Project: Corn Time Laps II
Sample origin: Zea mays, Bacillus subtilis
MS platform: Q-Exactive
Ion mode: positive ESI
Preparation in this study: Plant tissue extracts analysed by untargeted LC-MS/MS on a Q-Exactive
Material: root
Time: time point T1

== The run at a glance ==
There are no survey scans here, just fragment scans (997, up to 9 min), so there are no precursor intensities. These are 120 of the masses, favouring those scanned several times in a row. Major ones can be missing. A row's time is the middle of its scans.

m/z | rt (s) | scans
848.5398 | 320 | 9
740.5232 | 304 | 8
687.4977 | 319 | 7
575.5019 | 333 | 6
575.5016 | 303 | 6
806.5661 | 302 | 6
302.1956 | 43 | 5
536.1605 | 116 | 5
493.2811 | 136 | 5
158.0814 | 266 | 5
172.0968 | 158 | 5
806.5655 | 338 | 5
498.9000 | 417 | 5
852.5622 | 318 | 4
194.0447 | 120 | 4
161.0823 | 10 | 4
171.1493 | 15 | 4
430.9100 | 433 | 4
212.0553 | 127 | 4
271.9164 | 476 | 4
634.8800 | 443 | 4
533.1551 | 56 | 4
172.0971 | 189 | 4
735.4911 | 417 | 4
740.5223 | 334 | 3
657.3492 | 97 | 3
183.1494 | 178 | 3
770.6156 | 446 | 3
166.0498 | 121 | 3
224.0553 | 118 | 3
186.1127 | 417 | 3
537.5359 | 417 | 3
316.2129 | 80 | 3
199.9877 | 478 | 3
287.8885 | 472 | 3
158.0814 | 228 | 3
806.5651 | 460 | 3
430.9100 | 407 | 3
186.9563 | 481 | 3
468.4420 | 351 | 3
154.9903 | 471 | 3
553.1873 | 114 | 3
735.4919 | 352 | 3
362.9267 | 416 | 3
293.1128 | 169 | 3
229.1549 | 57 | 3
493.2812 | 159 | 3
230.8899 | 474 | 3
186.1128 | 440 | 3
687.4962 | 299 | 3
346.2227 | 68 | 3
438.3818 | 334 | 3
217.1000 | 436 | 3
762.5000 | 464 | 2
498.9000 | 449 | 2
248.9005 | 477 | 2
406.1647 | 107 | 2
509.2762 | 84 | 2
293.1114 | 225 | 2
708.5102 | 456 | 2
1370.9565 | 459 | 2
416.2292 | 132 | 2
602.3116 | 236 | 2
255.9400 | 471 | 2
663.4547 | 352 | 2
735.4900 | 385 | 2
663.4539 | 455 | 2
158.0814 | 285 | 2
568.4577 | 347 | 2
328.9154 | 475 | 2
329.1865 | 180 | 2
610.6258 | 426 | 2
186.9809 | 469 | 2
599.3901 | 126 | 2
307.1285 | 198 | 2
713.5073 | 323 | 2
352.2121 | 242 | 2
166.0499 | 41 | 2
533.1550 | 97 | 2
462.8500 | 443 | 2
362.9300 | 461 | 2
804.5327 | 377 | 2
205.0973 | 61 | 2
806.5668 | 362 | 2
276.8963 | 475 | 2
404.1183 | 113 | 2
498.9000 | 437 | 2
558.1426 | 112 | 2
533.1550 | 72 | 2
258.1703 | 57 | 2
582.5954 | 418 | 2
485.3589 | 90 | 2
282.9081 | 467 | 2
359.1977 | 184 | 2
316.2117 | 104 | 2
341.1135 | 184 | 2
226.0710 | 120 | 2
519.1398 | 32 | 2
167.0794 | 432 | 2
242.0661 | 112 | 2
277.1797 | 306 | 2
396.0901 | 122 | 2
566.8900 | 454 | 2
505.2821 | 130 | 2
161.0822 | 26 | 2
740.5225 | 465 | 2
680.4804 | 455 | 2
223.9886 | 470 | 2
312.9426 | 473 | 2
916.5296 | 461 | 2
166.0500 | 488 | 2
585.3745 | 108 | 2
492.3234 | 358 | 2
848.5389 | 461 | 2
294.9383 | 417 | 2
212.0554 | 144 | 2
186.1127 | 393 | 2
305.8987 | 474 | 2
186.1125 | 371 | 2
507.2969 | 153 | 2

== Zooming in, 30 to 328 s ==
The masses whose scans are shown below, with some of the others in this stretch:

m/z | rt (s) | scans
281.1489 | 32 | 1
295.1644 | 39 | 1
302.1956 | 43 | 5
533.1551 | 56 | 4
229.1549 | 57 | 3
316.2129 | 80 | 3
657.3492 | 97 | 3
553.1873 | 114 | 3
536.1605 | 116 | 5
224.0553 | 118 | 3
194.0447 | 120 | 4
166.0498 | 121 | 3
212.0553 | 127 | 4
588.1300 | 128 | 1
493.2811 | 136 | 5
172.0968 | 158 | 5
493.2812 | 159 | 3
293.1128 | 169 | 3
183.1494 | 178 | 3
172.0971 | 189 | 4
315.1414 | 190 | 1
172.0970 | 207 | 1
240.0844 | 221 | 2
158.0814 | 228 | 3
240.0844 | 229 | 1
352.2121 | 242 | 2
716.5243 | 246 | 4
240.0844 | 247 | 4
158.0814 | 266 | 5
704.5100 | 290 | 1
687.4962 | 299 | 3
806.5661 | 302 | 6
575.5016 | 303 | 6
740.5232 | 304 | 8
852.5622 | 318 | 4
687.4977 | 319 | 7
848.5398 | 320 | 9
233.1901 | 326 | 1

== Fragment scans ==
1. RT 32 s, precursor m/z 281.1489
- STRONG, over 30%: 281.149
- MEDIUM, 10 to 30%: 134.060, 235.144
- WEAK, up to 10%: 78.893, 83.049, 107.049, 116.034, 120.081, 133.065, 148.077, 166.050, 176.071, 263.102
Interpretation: Ion C14H21N2O4+, likely [M+H]+ of C14H20N2O4; structure open. Confidence 0.75.
Annotated peaks: 107.049 C7H7O+ (loss of C7H14N2O3) | 116.034 C4H6NO3+ (loss of C10H15NO) | 134.060 C8H8NO+ (loss of C6H13NO3) | 166.050 C8H8NO3+ (loss of C6H13NO) | 176.071 C10H10NO2+ (loss of C4H11NO2) | 235.144 C13H19N2O2+ (loss of CH2O2) | 281.149 C14H21N2O4+ precursor

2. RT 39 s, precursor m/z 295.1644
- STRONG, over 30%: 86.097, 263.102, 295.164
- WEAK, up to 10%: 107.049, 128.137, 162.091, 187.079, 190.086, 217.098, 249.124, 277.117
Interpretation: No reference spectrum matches. No formula scored well. Small ions: 107.049 C7H7O+, 86.097 C5H12N+. Possible markers: 86.097 (leucine or isoleucine immonium).

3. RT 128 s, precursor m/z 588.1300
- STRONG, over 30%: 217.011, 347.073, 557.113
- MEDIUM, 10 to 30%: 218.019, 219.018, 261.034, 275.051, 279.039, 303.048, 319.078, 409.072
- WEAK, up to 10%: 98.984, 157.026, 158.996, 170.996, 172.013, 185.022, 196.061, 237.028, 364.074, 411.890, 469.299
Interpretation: Best ion formula, uncertain: C22H31KNO15+. Another ion of the same compound would help confirm this. Confidence 0.64.
Annotated peaks: 98.984 C2H4KO2+ | 157.026 C5H10KO3+ | 185.022 C6H10KO4+ | 196.061 C9H10NO4+ | 217.011 C6H10KO6+ | 303.048 C10H16KO8+ | 319.078 C11H20KO8+ | 347.073 C12H20KO9+ | 557.113 C21H28KNO14+•

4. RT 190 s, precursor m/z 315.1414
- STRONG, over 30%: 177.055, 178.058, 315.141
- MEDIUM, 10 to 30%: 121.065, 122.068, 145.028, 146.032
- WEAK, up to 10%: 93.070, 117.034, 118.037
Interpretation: Best ion formula, uncertain: C18H20NO4+. What was isolated is the M+1 isotope of that ion.

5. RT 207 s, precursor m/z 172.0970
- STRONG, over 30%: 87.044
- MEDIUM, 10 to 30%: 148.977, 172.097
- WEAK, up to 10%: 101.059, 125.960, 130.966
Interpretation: Ion formula C8H14NO3+; adduct and structure open. Possibly formed in the source. Confidence 0.93.
Annotated peaks: 87.044 C4H7O2+ (loss of C4H7NO) | 101.059 C5H9O2+ (loss of C3H5NO) | 172.097 C8H14NO3+ precursor

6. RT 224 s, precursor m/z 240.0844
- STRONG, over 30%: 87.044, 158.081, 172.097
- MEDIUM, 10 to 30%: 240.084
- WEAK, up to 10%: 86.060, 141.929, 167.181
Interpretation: Ion C9H15NNaO5+, likely [M+Na]+ of C9H15NO5; structure open. Confidence 0.92. Likely class: Carboxylic acids and derivatives. Another ion of the same compound would help confirm this.
Annotated peaks: 86.060 C4H8NO+ (loss of C5H7NaO4) | 87.044 C4H7O2+ (loss of C5H8NNaO3) | 158.081 C7H12NO3+ (loss of C2H3NaO2) | 172.097 C8H14NO3+ (loss of CHNaO2) | 240.084 C9H15NNaO5+ precursor

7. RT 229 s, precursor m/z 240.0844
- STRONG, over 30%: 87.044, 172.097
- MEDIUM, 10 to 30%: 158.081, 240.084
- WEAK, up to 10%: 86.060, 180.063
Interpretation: Ion C9H15NNaO5+, likely [M+Na]+ of C9H15NO5; structure open. Confidence 0.91. Likely class: Carboxylic acids and derivatives. Another ion of the same compound would help confirm this.
Annotated peaks: 87.044 C4H7O2+ (loss of C5H8NNaO3) | 158.081 C7H12NO3+ (loss of C2H3NaO2) | 172.097 C8H14NO3+ (loss of CHNaO2) | 240.084 C9H15NNaO5+ precursor

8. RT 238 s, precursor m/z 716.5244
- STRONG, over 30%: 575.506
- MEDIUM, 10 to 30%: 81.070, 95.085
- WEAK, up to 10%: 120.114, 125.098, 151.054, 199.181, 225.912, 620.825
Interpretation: PE 34:2, C39H74NO8P, [M+H]+; phosphatidylethanolamine by its class-specific fragments.
Annotated peaks: 81.070 C6H9+ | 95.085 C7H11+ | 151.054 C12H7+ | 575.506 C37H67O4+ (loss of C2H8NO4P)

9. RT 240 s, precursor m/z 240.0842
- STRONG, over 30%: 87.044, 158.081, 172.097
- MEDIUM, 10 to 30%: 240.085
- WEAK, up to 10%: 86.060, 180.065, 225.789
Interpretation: Ion C9H15NNaO5+, likely [M+Na]+ of C9H15NO5; structure open. Confidence 0.92. Likely class: Carboxylic acids and derivatives. Another ion of the same compound would help confirm this.
Annotated peaks: 86.060 C4H8NO+ (loss of C5H7NaO4) | 87.044 C4H7O2+ (loss of C5H8NNaO3) | 158.081 C7H12NO3+ (loss of C2H3NaO2) | 172.097 C8H14NO3+ (loss of CHNaO2) | 240.085 C9H15NNaO5+ precursor

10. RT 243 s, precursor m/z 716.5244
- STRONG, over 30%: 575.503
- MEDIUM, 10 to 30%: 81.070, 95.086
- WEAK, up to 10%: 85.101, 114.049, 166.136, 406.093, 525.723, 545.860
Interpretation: phosphatidylethanolamine; PE 34:2; C39H74NO8P; [M+H]+. Only the total of carbons and double bonds is known.
Annotated peaks: 81.070 C6H9+ | 85.101 C6H13+ | 95.086 C7H11+ | 575.503 C37H67O4+ (loss of C2H8NO4P)

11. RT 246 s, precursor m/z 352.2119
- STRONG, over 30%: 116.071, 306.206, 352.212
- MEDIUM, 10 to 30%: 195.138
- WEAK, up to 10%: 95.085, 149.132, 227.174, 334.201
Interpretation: Ion C19H30NO5+, likely [M+H]+ of C19H29NO5; structure open. Confidence 0.94. Likely class: Carboxylic acids and derivatives.
Annotated peaks: 95.085 C7H11+ | 116.071 C5H10NO2+ | 149.132 C11H17+ | 195.138 C12H19O2+ (loss of C7H11NO3) | 306.206 C18H28NO3+ (loss of CH2O2) | 334.201 C19H28NO4+ (loss of H2O) | 352.212 C19H30NO5+ precursor

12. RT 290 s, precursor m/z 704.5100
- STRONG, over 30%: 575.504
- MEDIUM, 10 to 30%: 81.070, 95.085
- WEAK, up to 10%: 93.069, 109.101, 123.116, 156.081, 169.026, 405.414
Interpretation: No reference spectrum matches. Tentative formulas, best first: C41H70NO8+ 0.88. If right, neutral C41H69NO8, [M+H]+. If C41H70NO8+: fragments: 575.504 C37H67O4+, 156.081 C11H10N+, 109.101 C8H13+, 95.085 C7H11+, 93.069 C7H9+, 81.070 C6H9+.

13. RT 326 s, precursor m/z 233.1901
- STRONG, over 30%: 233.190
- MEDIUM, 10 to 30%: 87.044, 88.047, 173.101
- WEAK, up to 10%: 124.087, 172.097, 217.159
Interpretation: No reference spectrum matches. No formula scored well.

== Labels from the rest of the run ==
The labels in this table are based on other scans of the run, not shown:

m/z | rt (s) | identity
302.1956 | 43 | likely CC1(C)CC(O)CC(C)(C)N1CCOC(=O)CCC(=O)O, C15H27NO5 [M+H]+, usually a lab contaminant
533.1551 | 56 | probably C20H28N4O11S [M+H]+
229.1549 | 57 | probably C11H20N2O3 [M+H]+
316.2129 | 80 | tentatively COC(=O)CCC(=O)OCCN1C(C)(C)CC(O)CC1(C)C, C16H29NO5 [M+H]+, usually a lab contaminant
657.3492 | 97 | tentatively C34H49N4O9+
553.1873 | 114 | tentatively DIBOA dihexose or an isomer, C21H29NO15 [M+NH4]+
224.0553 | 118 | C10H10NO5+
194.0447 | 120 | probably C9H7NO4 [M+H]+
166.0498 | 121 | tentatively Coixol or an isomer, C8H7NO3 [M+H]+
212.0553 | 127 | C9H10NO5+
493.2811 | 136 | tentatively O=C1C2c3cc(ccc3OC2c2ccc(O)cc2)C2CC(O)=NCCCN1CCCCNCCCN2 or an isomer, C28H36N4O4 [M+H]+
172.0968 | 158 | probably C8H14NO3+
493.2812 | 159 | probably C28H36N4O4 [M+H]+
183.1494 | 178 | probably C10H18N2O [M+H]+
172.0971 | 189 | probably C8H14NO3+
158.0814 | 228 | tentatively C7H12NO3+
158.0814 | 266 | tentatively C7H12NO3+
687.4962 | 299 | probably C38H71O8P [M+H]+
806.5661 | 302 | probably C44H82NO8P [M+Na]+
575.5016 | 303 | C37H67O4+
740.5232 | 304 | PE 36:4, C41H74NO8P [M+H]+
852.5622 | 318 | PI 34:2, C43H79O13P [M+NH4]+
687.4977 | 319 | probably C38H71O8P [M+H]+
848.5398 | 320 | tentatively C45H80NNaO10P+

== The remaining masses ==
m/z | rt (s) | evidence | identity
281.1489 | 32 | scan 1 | probably C14H20N2O4 [M+H]+
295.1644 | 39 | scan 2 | unknown
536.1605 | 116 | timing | probably [M+H]+ of the molecule that gives 553.1873 (tentatively DIBOA dihexose or an isomer)
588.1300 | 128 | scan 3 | tentatively C22H31KNO15+
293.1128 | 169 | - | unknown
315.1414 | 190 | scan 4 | perhaps an isotope peak of C18H20NO4+
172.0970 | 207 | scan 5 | probably C8H14NO3+
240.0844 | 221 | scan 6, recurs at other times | probably C9H15NO5 [M+Na]+ (perhaps background, or a peak's tail)
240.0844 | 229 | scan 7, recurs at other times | probably C9H15NO5 [M+Na]+ (perhaps background, or a peak's tail)
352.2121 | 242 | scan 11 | probably C19H29NO5 [M+H]+
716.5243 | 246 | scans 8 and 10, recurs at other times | PE 34:2, C39H74NO8P [M+H]+ (perhaps background, or a peak's tail)
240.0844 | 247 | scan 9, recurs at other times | probably C9H15NO5 [M+Na]+ (perhaps background, or a peak's tail)
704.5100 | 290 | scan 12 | unknown
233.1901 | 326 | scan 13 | unknown

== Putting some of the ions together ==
- At 114 s, 2 masses probably come from one molecule, tentatively DIBOA dihexose or an isomer (C21H29NO15): 553.1873 [M+NH4]+ and 536.1605 [M+H]+.